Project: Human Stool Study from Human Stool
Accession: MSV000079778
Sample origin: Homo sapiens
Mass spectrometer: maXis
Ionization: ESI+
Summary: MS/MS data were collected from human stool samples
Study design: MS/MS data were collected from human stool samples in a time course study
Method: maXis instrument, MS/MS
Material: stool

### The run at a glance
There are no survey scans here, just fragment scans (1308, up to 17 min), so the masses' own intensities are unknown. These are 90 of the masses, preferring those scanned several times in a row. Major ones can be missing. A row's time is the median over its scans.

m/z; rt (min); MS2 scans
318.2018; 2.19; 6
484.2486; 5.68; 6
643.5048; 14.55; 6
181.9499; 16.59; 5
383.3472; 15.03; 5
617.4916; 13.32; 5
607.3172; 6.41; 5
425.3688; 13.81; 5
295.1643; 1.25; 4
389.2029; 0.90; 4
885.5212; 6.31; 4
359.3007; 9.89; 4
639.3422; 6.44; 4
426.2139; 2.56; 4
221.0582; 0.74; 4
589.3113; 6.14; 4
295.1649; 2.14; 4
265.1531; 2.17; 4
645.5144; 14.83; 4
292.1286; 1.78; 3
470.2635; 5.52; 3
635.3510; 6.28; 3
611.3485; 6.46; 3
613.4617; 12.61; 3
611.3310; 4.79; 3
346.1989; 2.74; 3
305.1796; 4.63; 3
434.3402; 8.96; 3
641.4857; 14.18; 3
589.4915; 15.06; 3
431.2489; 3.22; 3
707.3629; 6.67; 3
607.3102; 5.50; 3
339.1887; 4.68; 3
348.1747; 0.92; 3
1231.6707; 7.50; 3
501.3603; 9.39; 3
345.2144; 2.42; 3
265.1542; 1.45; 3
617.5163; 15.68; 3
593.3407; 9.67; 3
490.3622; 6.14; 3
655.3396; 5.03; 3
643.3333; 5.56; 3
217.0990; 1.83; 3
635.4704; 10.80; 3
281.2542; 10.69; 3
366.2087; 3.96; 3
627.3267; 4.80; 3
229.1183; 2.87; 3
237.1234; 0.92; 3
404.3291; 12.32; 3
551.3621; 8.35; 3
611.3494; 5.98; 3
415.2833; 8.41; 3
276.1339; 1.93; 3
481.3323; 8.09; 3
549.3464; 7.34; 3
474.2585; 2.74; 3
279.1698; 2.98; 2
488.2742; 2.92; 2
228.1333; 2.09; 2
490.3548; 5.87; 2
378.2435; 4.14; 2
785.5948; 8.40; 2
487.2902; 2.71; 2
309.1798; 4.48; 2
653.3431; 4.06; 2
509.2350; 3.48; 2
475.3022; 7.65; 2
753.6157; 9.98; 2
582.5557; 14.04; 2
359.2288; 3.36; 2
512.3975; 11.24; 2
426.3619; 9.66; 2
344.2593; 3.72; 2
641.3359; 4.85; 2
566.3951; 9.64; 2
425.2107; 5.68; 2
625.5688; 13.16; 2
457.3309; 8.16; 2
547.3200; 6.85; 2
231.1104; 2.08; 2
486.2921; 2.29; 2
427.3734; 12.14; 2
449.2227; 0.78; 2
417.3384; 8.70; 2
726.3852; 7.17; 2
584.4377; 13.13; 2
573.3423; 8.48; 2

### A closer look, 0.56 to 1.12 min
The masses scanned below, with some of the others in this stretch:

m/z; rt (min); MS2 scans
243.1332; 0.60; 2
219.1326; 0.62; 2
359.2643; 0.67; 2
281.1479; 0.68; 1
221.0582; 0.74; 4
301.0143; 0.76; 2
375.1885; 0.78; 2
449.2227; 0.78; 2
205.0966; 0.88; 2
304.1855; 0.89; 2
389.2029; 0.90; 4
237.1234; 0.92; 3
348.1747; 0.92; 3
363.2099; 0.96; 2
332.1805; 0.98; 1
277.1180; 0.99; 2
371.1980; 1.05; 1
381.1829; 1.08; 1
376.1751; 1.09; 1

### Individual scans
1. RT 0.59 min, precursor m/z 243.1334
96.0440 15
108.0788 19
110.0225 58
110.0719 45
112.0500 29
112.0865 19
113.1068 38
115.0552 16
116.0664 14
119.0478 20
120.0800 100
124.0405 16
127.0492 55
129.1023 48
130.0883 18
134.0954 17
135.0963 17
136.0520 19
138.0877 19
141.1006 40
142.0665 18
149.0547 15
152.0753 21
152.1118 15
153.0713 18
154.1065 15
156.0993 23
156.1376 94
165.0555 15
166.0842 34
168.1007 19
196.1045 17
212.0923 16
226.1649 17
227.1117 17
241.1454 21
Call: Ion formula probably C11H19N2O4+. This scan alone may not settle the call.
Peaks:
- 96.0440 C5H6NO+ loss of C6H13NO3
- 110.0225 C5H4NO2+ loss of C6H15NO2
- 113.1068 C6H13N2+ loss of C5H6O4
- 115.0552 C9H7+
- 119.0478 C8H7O+
- 124.0405 C6H6NO2+ loss of C5H13NO2
- 127.0492 C5H7N2O2+ loss of C6H12O2
- 129.1023 C6H13N2O+ loss of C5H6O3
- 134.0954 C9H12N+ loss of C2H7NO4
- 141.1006 C7H13N2O+ loss of C4H6O3
- 142.0665 C10H8N+
- 149.0547 C4H9N2O4+ loss of C7H10
- 156.1376 C9H18NO+ loss of C2HNO3
- 165.0555 C9H9O3+
- 168.1007 C9H14NO2+ loss of C2H5NO2
- 212.0923 C10H14NO4+ loss of CH5N

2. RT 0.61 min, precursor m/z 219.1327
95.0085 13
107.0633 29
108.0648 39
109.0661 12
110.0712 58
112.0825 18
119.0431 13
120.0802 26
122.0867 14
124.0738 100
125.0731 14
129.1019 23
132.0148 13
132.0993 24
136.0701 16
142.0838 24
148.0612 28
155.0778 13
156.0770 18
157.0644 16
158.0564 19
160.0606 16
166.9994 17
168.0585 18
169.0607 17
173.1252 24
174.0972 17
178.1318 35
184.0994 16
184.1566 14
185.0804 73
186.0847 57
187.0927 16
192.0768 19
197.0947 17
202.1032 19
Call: Possibly a dimer of the ion at 110.0712. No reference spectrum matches. Formula: undetermined. Neutral losses: C3H9N to 160.0606. By mass alone: 108.0648 C3H10NO3+.

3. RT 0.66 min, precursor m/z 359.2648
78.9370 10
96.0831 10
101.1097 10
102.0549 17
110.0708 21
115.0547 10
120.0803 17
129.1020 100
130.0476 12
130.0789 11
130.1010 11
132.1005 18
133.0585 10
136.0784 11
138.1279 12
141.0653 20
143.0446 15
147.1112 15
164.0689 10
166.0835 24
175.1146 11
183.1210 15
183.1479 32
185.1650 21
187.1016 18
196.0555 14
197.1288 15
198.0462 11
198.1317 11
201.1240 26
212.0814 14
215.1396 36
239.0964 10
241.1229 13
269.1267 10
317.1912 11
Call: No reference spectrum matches. Formula: undetermined. By mass alone: 147.1112 C6H15N2O2+, 102.0549 C4H8NO2+.

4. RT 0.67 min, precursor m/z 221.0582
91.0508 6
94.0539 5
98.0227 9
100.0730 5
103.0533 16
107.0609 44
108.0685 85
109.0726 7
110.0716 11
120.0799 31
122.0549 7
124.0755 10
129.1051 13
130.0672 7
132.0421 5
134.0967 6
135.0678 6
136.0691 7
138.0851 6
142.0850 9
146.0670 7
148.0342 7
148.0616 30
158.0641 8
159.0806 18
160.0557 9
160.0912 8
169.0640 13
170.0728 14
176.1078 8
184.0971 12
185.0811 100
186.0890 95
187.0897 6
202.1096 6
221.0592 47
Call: C10H10ClN4+; most likely C10H9ClN4 as [M+H]+. No structure assigned. This scan alone may not settle the call.
Ranked candidates for C10H9ClN4 [M+H]+:
- 4-N-(6-chloropyridazin-3-yl)benzene-1,4-diamine, Nc1ccc(Nc2ccc(Cl)nn2)cc1 26%
- 4-N-(5-chloropyrimidin-2-yl)benzene-1,4-diamine, Nc1ccc(Nc2ncc(Cl)cn2)cc1 4%
- Nc1ccc(Nc2nccc(Cl)n2)cc1 (in silico) 3%
- other 67%
Peaks:
- 103.0533 C8H7+ loss of C2H3ClN4
- 107.0609 C6H7N2+ loss of C4H3ClN2
- 110.0716 C5H8N3+ loss of C5H2ClN
- 135.0678 C6H7N4+ loss of C4H3Cl
- 170.0728 C10H8N3+ loss of H2ClN
- 185.0811 C10H9N4+ loss of HCl
- 221.0592 C10H10ClN4+ precursor

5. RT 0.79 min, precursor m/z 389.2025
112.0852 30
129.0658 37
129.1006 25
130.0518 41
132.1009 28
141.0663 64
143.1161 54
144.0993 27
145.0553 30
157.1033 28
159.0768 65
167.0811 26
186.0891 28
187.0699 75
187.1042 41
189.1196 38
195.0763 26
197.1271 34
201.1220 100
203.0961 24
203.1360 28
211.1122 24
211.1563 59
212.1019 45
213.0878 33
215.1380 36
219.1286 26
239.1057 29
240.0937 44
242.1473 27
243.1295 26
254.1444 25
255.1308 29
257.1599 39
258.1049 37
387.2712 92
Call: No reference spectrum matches. Formula: undetermined. Neutral losses: C5H8O4 to 257.1599.

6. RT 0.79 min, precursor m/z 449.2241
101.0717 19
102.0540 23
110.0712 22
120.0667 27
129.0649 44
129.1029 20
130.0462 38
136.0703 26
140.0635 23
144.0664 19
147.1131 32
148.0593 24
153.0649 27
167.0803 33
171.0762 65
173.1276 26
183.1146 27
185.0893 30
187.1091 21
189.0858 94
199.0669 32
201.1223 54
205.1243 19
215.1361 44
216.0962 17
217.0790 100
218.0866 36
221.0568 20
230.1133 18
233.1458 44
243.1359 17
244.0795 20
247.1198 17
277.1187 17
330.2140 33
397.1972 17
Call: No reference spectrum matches. Formula: undetermined. By mass alone: 102.0540 C4H8NO2+, 101.0717 C4H9N2O+.

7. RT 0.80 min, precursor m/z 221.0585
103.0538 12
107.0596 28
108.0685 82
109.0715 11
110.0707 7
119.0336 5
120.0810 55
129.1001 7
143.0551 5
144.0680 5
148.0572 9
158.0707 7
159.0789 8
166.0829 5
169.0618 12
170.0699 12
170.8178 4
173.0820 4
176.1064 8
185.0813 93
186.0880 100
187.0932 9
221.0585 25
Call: C10H10ClN4+; most likely C10H9ClN4 as [M+H]+. No structure assigned.
Ranked candidates for C10H9ClN4 [M+H]+:
- 4-N-(6-chloropyridazin-3-yl)benzene-1,4-diamine, Nc1ccc(Nc2ccc(Cl)nn2)cc1 11%
- Nc1ccc(Nc2nccc(Cl)n2)cc1 (in silico) 5%
- other 84%
Peaks:
- 103.0538 C8H7+ loss of C2H3ClN4
- 107.0596 C6H7N2+ loss of C4H3ClN2
- 119.0336 C5H3N4+ loss of C5H7Cl
- 158.0707 C9H8N3+ loss of CH2ClN
- 170.0699 C10H8N3+ loss of H2ClN
- 173.0820 C9H9N4+ loss of CHCl
- 185.0813 C10H9N4+ loss of HCl
- 221.0585 C10H10ClN4+ precursor

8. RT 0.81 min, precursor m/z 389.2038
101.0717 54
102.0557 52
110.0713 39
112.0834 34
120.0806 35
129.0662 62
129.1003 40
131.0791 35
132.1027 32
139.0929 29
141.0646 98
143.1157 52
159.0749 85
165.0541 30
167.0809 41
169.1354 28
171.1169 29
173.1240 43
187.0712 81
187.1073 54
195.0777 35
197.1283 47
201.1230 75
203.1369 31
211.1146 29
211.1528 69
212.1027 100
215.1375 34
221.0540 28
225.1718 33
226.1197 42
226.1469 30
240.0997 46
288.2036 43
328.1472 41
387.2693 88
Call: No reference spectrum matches. Formula: undetermined. By mass alone: 169.1354 C9H17N2O+, 102.0557 C4H8NO2+, 101.0717 C4H9N2O+.

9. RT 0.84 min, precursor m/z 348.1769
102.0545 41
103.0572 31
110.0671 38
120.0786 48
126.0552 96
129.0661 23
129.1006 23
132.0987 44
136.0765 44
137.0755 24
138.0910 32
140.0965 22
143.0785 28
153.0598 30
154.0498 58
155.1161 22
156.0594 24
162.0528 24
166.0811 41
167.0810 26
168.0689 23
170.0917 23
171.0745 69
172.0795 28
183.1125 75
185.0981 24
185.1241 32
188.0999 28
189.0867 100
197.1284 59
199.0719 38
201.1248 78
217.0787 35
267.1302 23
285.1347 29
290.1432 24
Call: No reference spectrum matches. Formula: undetermined. By mass alone: 102.0545 C4H8NO2+.

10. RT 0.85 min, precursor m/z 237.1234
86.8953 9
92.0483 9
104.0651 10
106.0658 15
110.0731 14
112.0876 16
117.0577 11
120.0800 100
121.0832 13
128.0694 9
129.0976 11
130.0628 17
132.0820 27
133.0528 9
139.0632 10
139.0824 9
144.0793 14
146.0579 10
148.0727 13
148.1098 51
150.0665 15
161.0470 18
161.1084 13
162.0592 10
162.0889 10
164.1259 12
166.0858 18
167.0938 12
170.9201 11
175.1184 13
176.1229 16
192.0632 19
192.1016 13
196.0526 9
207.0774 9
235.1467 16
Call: Ion formula probably C12H17N2O3+.
Peaks:
- 92.0483 C6H6N+ loss of C6H11NO3
- 106.0658 C7H8N+ loss of C5H9NO3
- 128.0694 C6H10NO2+ loss of C6H7NO
- 132.0820 C9H10N+ loss of C3H7NO3
- 144.0793 C10H10N+ loss of C2H7NO3
- 161.1084 C10H13N2+ loss of C2H4O3
- 166.0858 C9H12NO2+ loss of C3H5NO
- 192.1016 C11H14NO2+ loss of CH3NO
- 207.0774 C10H11N2O3+ loss of C2H6

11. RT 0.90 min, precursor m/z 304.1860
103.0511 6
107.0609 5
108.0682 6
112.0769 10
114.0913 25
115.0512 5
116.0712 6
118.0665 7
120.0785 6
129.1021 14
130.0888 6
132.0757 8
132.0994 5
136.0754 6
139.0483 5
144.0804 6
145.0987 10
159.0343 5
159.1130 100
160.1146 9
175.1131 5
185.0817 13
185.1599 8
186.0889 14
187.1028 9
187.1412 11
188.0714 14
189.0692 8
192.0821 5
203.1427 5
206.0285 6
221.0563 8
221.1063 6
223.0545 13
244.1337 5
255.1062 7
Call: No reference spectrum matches. Tentative formulas, best first: C13H26N3O5+, score 0.09. By mass alone: 116.0712 C5H10NO2+.

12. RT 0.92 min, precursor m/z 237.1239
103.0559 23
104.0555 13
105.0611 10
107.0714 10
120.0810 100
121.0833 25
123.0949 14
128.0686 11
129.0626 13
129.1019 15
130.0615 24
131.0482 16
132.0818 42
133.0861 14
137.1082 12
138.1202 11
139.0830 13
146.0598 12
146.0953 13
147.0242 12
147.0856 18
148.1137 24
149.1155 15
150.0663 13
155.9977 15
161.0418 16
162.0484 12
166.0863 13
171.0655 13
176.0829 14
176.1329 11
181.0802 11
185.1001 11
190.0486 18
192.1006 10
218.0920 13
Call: C12H17N2O3+; most likely C12H16N2O3 as [M+H]+. No structure assigned. This scan alone may not settle the call.
Ranked candidates for C12H16N2O3 [M+H]+:
- Ala-phe, CC(N)C(=O)NC(Cc1ccccc1)C(=O)O 28%
- beta-Ala-Phe, NCCC(=O)NC(Cc1ccccc1)C(=O)O 6%
- other 66%
Peaks:
- 103.0559 C8H7+ loss of C4H10N2O3
- 107.0714 C4H11O3+ loss of C8H6N2
- 129.1019 C6H13N2O+ loss of C6H4O2
- 131.0482 C9H7O+ loss of C3H10N2O2
- 132.0818 C9H10N+ loss of C3H7NO3
- 137.1082 C8H13N2+ loss of C4H4O3
- 146.0598 C9H8NO+ loss of C3H9NO2
- 146.0953 C10H12N+ loss of C2H5NO3
- 148.1137 C10H14N+ loss of C2H3NO3
- 166.0863 C9H12NO2+ loss of C3H5NO
- 192.1006 C11H14NO2+ loss of CH3NO

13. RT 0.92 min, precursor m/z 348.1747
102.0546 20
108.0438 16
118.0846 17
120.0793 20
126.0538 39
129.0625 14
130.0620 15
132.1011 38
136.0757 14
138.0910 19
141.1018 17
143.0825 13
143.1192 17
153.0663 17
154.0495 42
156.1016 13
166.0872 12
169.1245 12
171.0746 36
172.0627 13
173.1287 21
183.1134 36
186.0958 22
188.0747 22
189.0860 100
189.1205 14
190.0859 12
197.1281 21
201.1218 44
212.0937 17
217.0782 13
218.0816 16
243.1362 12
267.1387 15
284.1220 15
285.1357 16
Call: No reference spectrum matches. Formula: undetermined. By mass alone: 118.0846 C5H12NO2+, 102.0546 C4H8NO2+.

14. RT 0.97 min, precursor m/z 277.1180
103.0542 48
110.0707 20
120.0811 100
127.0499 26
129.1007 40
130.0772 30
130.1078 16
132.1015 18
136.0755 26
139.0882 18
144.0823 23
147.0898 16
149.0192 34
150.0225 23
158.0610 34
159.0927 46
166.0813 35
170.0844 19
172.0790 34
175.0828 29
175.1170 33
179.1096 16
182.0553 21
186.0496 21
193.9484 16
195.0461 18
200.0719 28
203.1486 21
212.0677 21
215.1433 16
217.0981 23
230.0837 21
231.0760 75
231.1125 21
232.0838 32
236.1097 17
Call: C14H17N2O4+; most likely C14H16N2O4 as [M+H]+. No structure assigned.
Peaks:
- 103.0542 C8H7+ loss of C6H10N2O4
- 127.0499 C5H7N2O2+ loss of C9H10O2
- 129.1007 C6H13N2O+ loss of C8H4O3
- 136.0755 C8H10NO+ loss of C6H7NO3
- 139.0882 C7H11N2O+ loss of C7H6O3
- 144.0823 C10H10N+ loss of C4H7NO4
- 158.0610 C10H8NO+ loss of C4H9NO3
- 159.0927 C10H11N2+ loss of C4H6O4
- 195.0461 C13H7O2+
- 200.0719 C12H10NO2+ loss of C2H7NO2
- 217.0981 C12H13N2O2+ loss of C2H4O2
- 230.0837 C13H12NO3+ loss of CH5NO
- 231.0760 C12H11N2O3+ loss of C2H6O
- 231.1125 C13H15N2O2+ loss of CH2O2

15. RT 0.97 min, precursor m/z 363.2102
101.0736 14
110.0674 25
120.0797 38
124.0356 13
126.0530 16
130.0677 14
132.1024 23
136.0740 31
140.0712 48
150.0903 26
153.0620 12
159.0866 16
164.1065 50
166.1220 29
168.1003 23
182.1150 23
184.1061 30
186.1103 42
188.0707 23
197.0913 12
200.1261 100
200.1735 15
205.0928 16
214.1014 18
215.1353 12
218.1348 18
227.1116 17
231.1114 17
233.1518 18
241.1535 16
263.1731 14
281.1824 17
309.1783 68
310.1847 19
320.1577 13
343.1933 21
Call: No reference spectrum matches. Formula: undetermined. Neutral losses: 3 H2O to 309.1783.

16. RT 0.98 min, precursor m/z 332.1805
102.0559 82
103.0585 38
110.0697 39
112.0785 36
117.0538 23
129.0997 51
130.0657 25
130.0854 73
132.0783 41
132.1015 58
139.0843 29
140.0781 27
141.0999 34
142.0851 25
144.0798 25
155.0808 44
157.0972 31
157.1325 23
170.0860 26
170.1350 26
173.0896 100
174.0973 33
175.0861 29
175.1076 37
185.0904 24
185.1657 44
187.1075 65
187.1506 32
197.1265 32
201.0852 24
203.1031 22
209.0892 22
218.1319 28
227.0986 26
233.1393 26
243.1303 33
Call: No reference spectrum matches. Formula: undetermined. Neutral losses: C8H13NO5 to 129.0997. By mass alone: 130.0657 C9H8N+, 117.0538 C5H9O3+, 102.0559 C4H8NO2+. Possible markers: 130.0657 (indole methylene).

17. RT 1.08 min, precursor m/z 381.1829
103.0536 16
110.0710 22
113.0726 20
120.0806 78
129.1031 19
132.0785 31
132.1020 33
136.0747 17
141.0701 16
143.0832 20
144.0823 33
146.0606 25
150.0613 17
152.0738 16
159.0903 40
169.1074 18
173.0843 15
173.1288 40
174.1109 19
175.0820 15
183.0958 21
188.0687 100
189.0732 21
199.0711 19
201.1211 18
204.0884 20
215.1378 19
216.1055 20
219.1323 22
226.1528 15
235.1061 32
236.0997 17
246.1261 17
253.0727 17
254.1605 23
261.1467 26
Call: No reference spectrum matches. Tentative formulas, best first: C19H29N2O4S+, score 0.12. Neutral losses: C6H10O5 to 219.1323, C6H12O6 to 201.1211. By mass alone: 113.0726 C5H9N2O+.

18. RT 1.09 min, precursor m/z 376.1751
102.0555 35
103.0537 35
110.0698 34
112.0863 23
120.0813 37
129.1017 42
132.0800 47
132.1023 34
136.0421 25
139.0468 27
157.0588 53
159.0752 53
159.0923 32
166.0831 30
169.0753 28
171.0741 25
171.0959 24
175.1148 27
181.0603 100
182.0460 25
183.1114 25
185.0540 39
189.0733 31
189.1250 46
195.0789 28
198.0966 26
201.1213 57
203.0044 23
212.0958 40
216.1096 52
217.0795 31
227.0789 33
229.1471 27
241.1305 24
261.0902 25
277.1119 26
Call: Ion formula probably C20H26NO6+. This spectrum alone may not be enough to confirm it.

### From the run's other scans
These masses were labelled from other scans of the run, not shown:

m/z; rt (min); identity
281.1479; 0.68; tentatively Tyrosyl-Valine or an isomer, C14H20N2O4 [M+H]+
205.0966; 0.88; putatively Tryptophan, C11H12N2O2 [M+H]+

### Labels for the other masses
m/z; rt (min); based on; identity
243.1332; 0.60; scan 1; tentatively C11H19N2O4+
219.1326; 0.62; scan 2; no label
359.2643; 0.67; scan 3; no label
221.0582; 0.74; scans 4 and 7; probably C10H9ClN4 [M+H]+
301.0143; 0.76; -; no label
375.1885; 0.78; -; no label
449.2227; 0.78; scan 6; no label
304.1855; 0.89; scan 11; no label
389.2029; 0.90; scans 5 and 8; no label
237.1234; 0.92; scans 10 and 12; probably C12H16N2O3 [M+H]+
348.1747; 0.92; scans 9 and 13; no label
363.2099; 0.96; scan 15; no label
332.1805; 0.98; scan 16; no label
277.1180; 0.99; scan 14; probably C14H16N2O4 [M+H]+
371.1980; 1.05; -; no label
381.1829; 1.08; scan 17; no label
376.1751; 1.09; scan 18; tentatively C20H26NO6+